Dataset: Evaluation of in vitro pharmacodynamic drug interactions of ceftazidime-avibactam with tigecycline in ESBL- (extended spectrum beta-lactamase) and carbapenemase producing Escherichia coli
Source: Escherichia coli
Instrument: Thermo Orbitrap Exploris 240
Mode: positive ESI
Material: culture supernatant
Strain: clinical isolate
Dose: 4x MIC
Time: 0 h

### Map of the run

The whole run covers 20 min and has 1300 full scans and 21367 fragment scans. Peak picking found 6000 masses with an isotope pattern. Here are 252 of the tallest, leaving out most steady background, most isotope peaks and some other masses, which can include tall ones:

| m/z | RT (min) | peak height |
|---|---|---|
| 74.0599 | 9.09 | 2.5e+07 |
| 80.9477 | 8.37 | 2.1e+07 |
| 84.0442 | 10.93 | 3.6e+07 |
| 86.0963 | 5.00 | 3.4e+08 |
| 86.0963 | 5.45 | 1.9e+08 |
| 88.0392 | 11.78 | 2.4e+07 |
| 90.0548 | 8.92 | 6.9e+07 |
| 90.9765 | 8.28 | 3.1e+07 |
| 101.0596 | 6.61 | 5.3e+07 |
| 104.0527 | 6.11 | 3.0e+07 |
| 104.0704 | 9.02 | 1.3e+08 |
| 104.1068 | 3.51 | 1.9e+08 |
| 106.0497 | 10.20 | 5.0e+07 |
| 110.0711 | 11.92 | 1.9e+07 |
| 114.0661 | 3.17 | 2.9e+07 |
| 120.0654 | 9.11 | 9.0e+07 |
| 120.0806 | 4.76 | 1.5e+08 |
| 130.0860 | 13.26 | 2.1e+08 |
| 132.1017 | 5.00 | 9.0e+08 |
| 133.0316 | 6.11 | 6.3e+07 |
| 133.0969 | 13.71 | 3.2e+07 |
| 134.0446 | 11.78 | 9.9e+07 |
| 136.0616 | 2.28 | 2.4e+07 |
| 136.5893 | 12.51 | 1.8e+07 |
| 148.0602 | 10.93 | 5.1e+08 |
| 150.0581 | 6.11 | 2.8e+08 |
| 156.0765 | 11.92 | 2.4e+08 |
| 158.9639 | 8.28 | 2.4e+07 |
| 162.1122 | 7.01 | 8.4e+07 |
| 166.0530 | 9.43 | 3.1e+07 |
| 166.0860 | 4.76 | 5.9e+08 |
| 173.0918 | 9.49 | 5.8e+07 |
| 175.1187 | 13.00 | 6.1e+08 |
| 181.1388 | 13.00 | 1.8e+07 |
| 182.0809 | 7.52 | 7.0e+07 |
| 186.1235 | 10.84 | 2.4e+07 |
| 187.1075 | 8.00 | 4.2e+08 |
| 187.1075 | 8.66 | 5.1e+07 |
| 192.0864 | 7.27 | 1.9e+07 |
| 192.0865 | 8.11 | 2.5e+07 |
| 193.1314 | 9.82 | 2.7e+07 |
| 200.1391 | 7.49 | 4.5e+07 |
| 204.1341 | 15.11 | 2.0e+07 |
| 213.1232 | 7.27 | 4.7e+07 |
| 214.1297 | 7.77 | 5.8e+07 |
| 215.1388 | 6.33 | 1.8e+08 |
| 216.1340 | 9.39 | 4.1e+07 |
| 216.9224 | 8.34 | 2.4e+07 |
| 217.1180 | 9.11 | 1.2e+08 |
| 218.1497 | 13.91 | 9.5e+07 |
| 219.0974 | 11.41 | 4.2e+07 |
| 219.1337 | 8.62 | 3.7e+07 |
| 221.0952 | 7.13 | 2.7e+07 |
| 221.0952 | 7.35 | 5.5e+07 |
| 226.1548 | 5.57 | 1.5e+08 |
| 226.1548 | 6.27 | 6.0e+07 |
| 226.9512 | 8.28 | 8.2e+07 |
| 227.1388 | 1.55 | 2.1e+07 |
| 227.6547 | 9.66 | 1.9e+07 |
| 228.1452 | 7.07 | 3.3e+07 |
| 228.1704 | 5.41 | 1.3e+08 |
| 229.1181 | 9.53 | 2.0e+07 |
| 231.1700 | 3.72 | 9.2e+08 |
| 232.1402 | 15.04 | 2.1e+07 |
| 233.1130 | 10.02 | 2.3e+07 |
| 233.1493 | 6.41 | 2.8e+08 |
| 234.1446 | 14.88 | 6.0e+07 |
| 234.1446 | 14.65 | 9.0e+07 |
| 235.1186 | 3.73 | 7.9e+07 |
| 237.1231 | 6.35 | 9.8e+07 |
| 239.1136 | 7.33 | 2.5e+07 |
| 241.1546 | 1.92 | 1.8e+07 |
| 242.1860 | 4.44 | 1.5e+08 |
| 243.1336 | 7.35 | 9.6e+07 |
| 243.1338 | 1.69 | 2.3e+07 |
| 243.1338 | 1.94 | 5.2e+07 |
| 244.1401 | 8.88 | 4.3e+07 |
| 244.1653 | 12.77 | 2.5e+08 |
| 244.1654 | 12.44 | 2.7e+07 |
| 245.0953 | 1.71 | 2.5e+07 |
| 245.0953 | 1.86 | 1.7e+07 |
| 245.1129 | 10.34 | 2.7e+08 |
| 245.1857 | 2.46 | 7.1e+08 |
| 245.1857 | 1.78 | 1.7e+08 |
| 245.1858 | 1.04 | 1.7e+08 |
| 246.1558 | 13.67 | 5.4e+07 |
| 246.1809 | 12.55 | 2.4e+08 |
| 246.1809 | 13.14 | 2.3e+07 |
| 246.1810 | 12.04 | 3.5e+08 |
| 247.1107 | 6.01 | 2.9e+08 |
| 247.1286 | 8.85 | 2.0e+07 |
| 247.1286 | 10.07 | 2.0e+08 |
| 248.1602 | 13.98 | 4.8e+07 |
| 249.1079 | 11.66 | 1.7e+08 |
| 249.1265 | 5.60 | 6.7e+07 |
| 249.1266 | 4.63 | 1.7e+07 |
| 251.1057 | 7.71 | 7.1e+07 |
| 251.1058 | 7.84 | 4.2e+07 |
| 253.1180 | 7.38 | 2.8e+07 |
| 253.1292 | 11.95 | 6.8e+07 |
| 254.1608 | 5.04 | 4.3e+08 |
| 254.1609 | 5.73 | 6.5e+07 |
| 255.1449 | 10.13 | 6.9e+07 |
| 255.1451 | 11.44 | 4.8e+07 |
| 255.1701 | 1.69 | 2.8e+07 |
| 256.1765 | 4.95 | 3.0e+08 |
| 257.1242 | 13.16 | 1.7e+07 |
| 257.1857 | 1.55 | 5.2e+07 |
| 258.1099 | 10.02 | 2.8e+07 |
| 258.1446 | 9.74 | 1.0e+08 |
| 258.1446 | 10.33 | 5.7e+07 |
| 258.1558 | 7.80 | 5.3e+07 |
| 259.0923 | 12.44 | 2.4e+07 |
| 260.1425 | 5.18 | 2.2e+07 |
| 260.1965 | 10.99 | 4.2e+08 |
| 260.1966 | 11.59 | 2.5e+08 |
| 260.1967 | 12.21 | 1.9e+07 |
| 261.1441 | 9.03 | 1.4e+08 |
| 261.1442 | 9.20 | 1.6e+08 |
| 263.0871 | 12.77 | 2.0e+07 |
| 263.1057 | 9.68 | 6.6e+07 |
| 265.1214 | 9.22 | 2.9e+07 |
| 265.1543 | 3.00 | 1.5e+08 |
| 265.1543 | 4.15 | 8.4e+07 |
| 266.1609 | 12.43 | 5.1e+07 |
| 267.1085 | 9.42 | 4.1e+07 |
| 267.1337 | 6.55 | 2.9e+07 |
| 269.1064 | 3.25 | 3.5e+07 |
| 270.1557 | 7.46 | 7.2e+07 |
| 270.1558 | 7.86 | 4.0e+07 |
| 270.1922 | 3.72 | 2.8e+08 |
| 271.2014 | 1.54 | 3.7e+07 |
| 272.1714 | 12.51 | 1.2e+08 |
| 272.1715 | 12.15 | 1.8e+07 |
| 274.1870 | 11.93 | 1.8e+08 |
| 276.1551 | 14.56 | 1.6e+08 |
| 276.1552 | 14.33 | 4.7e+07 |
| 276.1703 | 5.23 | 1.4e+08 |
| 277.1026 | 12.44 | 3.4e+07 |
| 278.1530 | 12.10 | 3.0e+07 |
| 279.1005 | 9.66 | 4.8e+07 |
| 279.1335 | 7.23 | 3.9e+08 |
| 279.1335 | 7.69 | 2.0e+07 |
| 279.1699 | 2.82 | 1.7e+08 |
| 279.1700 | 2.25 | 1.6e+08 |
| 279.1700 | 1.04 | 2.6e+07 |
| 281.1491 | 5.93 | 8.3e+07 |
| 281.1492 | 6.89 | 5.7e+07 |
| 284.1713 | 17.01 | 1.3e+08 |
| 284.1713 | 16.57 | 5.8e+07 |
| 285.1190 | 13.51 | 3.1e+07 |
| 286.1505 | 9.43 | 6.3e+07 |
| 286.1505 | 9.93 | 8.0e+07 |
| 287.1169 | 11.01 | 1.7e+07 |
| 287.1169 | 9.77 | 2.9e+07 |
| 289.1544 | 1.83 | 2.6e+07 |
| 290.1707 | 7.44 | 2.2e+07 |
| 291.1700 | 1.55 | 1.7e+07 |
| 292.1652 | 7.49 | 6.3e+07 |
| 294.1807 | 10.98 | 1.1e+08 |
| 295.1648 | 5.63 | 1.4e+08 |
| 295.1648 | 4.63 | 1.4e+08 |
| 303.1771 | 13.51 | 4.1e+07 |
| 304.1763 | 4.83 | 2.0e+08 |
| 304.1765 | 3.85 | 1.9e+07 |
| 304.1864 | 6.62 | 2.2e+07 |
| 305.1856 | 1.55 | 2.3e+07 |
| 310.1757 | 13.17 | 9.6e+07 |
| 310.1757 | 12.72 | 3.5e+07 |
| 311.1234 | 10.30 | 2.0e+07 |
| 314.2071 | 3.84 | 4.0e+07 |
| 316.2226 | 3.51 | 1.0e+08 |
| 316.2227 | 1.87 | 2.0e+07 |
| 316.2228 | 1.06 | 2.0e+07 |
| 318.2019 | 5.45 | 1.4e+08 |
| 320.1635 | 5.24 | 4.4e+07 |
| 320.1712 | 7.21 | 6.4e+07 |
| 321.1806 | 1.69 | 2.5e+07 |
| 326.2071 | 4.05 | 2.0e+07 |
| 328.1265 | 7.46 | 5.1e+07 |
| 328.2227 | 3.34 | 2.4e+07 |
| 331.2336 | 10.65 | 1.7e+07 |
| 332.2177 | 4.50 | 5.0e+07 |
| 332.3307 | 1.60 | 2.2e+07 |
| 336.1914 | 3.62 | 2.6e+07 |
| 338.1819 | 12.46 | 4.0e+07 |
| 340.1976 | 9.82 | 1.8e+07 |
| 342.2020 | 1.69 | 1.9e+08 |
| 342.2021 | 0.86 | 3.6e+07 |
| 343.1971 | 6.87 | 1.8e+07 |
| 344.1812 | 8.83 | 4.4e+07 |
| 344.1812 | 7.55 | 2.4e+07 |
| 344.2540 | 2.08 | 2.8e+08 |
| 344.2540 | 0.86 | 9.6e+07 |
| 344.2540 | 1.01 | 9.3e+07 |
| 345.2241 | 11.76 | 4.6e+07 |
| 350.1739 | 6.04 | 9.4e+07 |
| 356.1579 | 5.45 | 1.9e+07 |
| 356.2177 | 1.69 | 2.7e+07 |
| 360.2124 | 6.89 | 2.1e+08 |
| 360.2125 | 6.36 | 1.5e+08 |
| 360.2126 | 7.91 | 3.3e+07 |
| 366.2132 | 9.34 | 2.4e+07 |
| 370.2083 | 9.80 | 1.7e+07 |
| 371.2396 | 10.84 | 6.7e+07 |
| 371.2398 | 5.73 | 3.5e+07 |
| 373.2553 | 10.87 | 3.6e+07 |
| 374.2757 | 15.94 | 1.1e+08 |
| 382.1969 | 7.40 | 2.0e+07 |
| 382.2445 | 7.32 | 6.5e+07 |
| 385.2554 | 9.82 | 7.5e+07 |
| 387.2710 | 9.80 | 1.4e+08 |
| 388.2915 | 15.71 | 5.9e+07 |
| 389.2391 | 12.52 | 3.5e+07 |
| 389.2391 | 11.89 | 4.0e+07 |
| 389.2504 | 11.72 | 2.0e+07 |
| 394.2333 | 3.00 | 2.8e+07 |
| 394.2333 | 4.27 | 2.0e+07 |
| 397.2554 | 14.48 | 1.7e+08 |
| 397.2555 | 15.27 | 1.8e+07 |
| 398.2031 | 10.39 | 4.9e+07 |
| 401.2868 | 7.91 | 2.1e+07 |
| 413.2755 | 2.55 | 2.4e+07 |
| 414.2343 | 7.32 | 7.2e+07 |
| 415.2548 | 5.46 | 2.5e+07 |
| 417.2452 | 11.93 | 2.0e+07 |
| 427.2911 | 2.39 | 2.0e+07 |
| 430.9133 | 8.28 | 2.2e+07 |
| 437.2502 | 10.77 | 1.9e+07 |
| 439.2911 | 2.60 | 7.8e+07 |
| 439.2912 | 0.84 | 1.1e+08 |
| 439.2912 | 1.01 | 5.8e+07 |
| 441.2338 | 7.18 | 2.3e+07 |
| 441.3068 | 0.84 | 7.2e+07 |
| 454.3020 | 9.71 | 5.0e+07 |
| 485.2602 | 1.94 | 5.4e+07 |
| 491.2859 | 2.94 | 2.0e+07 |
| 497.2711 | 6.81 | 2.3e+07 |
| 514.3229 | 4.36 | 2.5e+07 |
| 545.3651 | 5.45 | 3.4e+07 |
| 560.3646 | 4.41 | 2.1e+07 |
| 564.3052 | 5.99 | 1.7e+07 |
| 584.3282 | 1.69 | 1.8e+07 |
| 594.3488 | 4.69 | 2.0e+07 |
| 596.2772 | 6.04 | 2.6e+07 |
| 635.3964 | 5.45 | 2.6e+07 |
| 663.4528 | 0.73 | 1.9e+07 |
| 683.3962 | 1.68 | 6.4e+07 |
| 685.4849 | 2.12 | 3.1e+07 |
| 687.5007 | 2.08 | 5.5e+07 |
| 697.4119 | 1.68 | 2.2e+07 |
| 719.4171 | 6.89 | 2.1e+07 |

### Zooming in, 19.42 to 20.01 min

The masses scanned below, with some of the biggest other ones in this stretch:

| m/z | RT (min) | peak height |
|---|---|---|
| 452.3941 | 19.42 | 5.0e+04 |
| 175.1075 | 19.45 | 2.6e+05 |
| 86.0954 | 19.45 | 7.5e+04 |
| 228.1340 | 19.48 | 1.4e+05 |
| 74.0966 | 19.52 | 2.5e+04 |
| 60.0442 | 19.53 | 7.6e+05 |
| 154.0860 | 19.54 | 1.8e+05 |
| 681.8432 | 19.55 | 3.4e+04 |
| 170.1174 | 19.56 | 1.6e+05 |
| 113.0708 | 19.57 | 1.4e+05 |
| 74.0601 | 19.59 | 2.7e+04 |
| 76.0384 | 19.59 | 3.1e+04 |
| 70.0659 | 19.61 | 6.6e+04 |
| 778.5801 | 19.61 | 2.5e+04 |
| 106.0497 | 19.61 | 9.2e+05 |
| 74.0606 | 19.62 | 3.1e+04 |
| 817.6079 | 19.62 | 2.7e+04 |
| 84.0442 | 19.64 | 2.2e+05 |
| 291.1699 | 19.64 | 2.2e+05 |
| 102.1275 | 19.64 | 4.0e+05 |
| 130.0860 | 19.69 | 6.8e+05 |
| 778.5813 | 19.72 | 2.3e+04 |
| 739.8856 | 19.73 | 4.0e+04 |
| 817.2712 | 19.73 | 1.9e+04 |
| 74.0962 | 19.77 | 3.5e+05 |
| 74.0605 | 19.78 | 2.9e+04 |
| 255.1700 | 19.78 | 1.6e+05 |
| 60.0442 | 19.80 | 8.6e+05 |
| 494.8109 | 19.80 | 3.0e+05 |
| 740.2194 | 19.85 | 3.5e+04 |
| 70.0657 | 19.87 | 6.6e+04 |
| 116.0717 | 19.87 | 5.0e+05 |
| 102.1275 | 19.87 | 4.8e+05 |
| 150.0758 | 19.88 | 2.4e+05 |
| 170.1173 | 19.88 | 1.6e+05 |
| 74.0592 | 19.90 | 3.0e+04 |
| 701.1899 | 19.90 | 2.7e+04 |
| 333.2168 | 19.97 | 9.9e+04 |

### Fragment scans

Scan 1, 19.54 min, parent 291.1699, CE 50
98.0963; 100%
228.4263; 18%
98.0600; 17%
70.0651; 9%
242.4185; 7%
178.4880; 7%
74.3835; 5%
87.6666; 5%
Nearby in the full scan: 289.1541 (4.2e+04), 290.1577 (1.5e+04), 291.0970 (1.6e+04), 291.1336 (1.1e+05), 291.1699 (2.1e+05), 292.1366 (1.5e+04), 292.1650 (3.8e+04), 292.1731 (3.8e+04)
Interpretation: [M+H]+ of C16H22N2O3; a weak lead is ethyl piperidinoacetylaminobenzoate, CCOC(=O)c1ccc(NC(=O)CN2CCCCC2)cc1 or something close to it. Class: Benzene and substituted derivatives.
Candidates for C16H22N2O3 [M+H]+, with the chance of each:
0.42 ethyl piperidinoacetylaminobenzoate, CCOC(=O)c1ccc(NC(=O)CN2CCCCC2)cc1
0.05 CN1CCCCC1C(=O)NC(Cc1ccccc1)C(=O)O
0.53 not listed
Peaks:
98.0963: C6H12N+ (loss of C10H11NO3)
98.0600: C5H8NO+ (loss of C11H15NO2)
70.0651: C4H8N+

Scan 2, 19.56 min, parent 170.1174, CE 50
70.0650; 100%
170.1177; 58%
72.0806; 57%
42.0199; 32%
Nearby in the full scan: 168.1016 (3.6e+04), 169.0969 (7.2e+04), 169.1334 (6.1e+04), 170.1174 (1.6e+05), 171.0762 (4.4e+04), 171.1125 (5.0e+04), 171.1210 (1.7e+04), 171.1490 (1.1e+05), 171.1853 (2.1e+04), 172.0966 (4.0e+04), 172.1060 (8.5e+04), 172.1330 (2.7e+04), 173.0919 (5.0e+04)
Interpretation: Likely formula C9H15NO2 ([M+H]+, ion C9H16NO2+).
Peaks:
170.1177: C9H16NO2+ precursor
72.0806: C4H10N+ (loss of C5H6O2)
70.0650: C4H8N+ (loss of C5H8O2)

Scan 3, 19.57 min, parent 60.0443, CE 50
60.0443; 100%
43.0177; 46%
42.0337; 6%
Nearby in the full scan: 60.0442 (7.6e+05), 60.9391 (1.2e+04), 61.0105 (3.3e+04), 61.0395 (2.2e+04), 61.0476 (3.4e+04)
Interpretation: Composition C2H6NO+; not identified further. Possibly formed in the source.
Peaks:
60.0443: C2H6NO+ precursor
43.0177: C2H3O+ (loss of NH3)
42.0337: C2H4N+ (loss of H2O)

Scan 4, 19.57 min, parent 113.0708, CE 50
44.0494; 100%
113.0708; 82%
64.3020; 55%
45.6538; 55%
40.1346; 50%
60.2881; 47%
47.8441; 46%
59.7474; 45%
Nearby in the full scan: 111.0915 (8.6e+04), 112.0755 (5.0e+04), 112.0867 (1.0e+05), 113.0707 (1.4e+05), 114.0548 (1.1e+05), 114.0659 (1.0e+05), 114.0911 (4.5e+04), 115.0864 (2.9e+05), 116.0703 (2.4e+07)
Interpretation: Composition C5H9N2O+; not identified further. A better scan would help confirm this. Much of the strong signal is not assigned to this ion.

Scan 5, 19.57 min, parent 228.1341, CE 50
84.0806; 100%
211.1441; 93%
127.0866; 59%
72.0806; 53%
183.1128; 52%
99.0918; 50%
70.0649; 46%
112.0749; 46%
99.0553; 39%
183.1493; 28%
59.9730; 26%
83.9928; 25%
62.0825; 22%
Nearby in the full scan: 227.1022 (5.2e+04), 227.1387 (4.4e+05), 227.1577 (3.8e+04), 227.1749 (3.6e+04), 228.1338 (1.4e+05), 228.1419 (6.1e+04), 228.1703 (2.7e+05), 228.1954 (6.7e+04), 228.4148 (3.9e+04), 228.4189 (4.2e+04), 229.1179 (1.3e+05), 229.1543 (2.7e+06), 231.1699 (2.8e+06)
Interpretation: Composition C10H18N3O3+; not identified further. Another ion of the same compound would help confirm this.
Peaks:
183.1128: C9H15N2O2+ (loss of CH3NO)
127.0866: C6H11N2O+ (loss of C4H7NO2)
112.0749: C6H10NO+ (loss of C4H8N2O2)
99.0918: C5H11N2+ (loss of C5H7NO3)
99.0553: C4H7N2O+ (loss of C6H11NO2)
84.0806: C5H10N+ (loss of C5H8N2O3)
72.0806: C4H10N+ (loss of C6H8N2O3)
70.0649: C4H8N+ (loss of C6H10N2O3)

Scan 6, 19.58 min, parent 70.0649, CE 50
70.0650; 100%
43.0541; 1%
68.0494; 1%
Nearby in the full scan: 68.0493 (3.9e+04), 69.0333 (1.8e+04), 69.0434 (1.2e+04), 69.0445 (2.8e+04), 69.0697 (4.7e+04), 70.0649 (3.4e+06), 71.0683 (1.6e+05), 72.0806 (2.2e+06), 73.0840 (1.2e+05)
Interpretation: Composition C4H8N+; not identified further. Possibly formed in the source.
Peaks:
70.0650: C4H8N+ precursor
43.0541: C3H7+ (loss of HCN)

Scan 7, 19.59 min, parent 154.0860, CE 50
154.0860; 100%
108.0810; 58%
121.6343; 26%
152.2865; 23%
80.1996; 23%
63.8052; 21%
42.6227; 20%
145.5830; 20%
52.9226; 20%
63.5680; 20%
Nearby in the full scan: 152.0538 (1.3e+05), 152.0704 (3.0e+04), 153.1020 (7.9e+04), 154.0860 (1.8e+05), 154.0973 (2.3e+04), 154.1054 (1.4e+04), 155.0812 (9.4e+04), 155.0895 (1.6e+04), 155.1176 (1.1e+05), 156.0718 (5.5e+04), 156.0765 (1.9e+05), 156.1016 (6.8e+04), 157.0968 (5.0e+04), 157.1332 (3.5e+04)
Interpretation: Composition C8H12NO2+; not identified further. A better scan would help confirm this. Much of the strong signal is not assigned to this ion.

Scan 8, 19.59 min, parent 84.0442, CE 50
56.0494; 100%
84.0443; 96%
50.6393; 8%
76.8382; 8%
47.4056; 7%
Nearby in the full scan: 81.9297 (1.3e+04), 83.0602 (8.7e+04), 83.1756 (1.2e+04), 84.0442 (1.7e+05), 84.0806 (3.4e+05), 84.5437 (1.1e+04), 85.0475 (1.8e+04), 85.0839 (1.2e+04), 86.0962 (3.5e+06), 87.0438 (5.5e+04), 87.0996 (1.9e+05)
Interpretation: Likely formula C4H5NO ([M+H]+, ion C4H6NO+). A better scan would help confirm this. The spectrum may be mixed.
Peaks:
84.0443: C4H6NO+ precursor
56.0494: C3H6N+ (loss of CO)

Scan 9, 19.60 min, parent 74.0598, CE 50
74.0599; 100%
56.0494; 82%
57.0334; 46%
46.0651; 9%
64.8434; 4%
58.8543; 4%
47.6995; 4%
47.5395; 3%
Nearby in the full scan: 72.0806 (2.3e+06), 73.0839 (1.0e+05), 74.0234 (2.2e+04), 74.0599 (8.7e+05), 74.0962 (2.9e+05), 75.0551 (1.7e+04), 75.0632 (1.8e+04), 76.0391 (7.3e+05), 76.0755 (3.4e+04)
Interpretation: Likely formula C3H7NO ([M+H]+, ion C3H8NO+).
Candidates for C3H7NO [M+H]+, with the chance of each:
0.39 Aminoacetone, CC(=O)CN
0.09 Propanamide, CCC(N)=O
0.03 2-aminoprop-2-en-1-ol, C=C(N)CO
0.49 not listed
Peaks:
74.0599: C3H8NO+ precursor
57.0334: C3H5O+ (loss of NH3)
56.0494: C3H6N+ (loss of H2O)
46.0651: C2H8N+ (loss of CO)

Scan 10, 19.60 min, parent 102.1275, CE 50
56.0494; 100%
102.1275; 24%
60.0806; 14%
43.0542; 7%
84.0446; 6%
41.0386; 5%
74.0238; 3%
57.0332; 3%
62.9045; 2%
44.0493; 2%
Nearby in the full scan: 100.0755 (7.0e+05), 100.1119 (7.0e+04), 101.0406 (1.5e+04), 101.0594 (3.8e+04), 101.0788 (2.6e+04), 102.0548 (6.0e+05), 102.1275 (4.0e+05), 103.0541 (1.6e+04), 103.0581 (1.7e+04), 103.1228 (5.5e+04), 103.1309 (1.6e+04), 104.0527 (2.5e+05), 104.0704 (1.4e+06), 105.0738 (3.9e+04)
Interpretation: Likely formula C6H15N ([M+H]+, ion C6H16N+). The spectrum may be mixed.

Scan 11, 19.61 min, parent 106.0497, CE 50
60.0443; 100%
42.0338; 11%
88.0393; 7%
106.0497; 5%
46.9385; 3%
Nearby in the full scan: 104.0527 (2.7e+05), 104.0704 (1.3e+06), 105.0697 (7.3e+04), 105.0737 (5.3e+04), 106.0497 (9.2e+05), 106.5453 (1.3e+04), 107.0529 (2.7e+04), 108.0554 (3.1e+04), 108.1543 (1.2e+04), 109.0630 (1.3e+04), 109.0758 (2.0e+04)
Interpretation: [M+H]+ of C3H7NO3, probably SERINE, NC(CO)C(=O)O. Class: Carboxylic acids and derivatives.
Candidates for C3H7NO3 [M+H]+, with the chance of each:
0.72 SERINE, NC(CO)C(=O)O
0.28 not listed
Peaks:
106.0497: C3H8NO3+ precursor
88.0393: C3H6NO2+ (loss of H2O)
60.0443: C2H6NO+ (loss of CH2O2)
42.0338: C2H4N+ (loss of CH2O2 + H2O)

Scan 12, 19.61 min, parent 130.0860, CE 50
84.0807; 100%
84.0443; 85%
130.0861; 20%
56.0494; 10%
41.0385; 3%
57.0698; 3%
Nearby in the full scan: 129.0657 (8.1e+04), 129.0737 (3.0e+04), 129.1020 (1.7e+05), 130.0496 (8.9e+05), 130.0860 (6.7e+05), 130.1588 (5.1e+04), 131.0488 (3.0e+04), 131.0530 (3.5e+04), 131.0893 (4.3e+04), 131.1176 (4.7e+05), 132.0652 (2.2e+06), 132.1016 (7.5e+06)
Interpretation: [M+H]+ of C6H11NO2; best candidate, uncertain: Pipecolic acid, O=C(O)C1CCCCN1. Class: Carboxylic acids and derivatives. The spectrum may be mixed.
Candidates for C6H11NO2 [M+H]+, with the chance of each:
0.70 Pipecolic acid, O=C(O)C1CCCCN1
0.30 not listed
Peaks:
130.0861: C6H12NO2+ precursor
84.0807: C5H10N+ (loss of CH2O2)
84.0443: C4H6NO+ (loss of C2H6O)
56.0494: C3H6N+ (loss of C3H6O2)

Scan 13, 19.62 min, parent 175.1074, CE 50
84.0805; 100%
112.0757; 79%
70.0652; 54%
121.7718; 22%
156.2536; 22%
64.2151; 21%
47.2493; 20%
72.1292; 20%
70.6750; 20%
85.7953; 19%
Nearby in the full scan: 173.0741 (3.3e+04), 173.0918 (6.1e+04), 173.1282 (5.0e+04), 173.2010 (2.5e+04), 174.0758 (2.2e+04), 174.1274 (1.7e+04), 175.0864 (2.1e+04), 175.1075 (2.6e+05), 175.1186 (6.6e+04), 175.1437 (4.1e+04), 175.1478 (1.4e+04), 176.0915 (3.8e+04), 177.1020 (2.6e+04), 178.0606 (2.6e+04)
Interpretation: Composition C7H15N2O3+; not identified further.
Candidates for C7H14N2O3 [M+H]+, with the chance of each:
0.20 N-epsilon-Formyl-L-lysine, NC(CCCCNC=O)C(=O)O
0.80 not listed
Peaks:
112.0757: C6H10NO+ (loss of CH5NO2)
84.0805: C5H10N+ (loss of C2H5NO3)
70.0652: C4H8N+ (loss of C3H7NO3)

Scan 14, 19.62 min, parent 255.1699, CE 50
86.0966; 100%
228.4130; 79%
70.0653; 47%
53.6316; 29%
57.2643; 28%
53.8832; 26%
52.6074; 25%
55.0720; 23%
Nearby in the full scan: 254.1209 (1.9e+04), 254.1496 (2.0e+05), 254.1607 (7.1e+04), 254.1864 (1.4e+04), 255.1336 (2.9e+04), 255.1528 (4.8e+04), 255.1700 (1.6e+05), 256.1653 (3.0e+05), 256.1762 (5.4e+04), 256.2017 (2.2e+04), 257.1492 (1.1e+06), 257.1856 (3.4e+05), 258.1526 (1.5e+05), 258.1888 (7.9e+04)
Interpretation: Ion formula probably C13H23N2O3+. Much of the strong signal is not assigned to this ion.

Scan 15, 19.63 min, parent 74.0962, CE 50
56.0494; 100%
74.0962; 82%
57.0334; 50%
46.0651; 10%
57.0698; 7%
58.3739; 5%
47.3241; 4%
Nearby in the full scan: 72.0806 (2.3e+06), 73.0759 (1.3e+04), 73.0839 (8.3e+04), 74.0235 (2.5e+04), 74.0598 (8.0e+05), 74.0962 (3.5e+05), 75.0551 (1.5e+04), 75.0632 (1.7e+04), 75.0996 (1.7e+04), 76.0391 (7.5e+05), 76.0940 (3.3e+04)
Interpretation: Ion formula probably C4H12N+. The spectrum may be mixed.

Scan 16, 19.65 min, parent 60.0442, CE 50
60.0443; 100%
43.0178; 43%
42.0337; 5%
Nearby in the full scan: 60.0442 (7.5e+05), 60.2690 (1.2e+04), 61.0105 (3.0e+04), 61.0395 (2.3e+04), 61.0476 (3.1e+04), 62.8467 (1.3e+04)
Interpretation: Composition C2H6NO+; not identified further. Class: Carboximidic acids and derivatives. Possibly formed in the source.
Peaks:
60.0443: C2H6NO+ precursor
43.0178: C2H3O+ (loss of NH3)
42.0337: C2H4N+ (loss of H2O)

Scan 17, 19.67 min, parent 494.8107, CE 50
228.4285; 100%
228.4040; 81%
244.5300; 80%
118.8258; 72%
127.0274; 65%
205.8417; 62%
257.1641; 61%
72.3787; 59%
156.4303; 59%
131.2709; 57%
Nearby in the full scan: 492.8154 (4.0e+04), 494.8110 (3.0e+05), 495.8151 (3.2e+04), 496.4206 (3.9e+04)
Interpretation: Likely inorganic or metal-containing ion. A better scan would help confirm this.

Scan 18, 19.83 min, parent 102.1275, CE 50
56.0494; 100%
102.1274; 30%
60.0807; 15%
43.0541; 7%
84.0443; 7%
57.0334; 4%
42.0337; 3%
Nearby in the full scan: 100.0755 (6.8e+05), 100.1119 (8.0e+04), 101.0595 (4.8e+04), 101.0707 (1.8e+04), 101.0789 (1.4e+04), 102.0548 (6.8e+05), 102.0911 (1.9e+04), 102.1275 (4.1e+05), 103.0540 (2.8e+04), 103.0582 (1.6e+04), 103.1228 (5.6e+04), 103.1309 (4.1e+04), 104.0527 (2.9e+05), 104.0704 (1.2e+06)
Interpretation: Likely formula C6H15N ([M+H]+, ion C6H16N+). The spectrum may be mixed.

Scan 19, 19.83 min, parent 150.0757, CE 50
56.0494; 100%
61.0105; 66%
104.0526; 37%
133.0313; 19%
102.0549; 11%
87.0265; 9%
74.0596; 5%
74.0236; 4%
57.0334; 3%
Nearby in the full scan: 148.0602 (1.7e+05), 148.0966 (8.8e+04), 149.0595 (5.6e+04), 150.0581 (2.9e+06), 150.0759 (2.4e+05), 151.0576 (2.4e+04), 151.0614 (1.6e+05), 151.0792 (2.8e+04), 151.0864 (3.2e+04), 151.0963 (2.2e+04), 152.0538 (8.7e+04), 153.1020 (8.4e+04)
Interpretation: Likely formula C5H11NO4 ([M+H]+, ion C5H12NO4+). Much of the strong signal is not assigned to this ion. The spectrum may be mixed.

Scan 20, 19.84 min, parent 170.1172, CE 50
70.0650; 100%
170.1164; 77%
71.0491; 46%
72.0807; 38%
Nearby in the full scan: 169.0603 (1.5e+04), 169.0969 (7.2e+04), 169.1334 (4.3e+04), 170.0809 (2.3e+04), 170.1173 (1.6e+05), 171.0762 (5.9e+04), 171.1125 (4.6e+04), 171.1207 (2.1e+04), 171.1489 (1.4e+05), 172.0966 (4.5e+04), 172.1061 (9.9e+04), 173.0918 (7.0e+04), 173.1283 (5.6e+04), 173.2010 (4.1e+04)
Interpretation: Likely formula C9H15NO2 ([M+H]+, ion C9H16NO2+).
Peaks:
170.1164: C9H16NO2+ precursor
72.0807: C4H10N+ (loss of C5H6O2)
71.0491: C4H7O+ (loss of C5H9NO)
70.0650: C4H8N+ (loss of C5H8O2)

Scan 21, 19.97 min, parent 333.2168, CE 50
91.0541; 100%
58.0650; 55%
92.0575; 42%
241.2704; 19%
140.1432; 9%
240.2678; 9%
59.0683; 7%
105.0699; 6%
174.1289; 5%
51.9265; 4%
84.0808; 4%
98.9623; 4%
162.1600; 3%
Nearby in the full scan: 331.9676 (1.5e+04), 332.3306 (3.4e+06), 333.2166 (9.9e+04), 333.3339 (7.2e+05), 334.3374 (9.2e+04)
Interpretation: Ion formula probably C19H29N2O3+. The spectrum may be mixed.
Peaks:
140.1432: C9H18N+ (loss of C10H11NO3)
105.0699: C8H9+
91.0541: C7H7+
84.0808: C5H10N+
58.0650: C3H8N+

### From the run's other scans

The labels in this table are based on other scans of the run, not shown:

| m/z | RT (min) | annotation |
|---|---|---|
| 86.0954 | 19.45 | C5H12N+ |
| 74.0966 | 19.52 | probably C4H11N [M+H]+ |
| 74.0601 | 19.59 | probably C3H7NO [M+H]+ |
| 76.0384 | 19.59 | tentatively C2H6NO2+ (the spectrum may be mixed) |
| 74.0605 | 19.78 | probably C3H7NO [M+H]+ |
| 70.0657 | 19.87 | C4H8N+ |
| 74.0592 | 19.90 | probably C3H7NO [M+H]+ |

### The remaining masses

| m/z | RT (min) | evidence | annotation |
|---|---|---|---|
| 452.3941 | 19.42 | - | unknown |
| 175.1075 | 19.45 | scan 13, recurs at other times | C7H15N2O3+ (perhaps background, or a peak's tail) |
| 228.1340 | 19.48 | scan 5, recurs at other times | probably C10H18N3O3+ (perhaps background, or a peak's tail) |
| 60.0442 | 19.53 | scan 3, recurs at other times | C2H6NO+ (perhaps background, or a peak's tail) |
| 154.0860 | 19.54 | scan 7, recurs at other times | probably C8H12NO2+ (the spectrum may be mixed) (perhaps background, or a peak's tail) |
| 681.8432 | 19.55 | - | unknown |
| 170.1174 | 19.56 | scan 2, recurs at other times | probably C9H15NO2 [M+H]+ (perhaps background, or a peak's tail) |
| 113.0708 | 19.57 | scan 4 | probably C5H9N2O+ (the spectrum may be mixed) |
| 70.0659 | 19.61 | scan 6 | C4H8N+ |
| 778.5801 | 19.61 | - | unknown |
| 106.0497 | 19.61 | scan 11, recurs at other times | likely SERINE, C3H7NO3 [M+H]+ (perhaps background, or a peak's tail) |
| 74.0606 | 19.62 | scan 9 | probably C3H7NO [M+H]+ |
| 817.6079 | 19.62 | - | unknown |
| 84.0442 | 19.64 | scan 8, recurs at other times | probably C4H5NO [M+H]+ (the spectrum may be mixed) (perhaps background, or a peak's tail) |
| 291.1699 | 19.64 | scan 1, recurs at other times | tentatively ethyl piperidinoacetylaminobenzoate or an isomer, C16H22N2O3 [M+H]+ (perhaps background, or a peak's tail) |
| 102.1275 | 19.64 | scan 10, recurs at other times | probably C6H15N [M+H]+ (the spectrum may be mixed) (perhaps background, or a peak's tail) |
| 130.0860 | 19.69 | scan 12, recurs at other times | tentatively Pipecolic acid, C6H11NO2 [M+H]+ (the spectrum may be mixed) (perhaps background, or a peak's tail) |
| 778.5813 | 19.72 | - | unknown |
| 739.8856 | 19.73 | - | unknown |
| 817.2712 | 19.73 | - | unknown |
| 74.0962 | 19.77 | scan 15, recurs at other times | tentatively C4H12N+ (the spectrum may be mixed) (perhaps background, or a peak's tail) |
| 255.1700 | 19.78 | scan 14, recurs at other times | tentatively C13H23N2O3+ (the spectrum may be mixed) (perhaps background, or a peak's tail) |
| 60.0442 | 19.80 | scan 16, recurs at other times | C2H6NO+ (perhaps background, or a peak's tail) |
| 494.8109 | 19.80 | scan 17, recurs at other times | probably an inorganic or metal-containing ion (perhaps background, or a peak's tail) |
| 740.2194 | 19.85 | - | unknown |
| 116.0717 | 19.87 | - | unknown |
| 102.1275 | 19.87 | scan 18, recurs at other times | probably C6H15N [M+H]+ (the spectrum may be mixed) (perhaps background, or a peak's tail) |
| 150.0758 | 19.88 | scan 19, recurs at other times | probably C5H11NO4 [M+H]+ (the spectrum may be mixed) (perhaps background, or a peak's tail) |
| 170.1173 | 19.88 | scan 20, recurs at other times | probably C9H15NO2 [M+H]+ (perhaps background, or a peak's tail) |
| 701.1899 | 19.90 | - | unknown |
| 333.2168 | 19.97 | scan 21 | tentatively C19H29N2O3+ (the spectrum may be mixed) |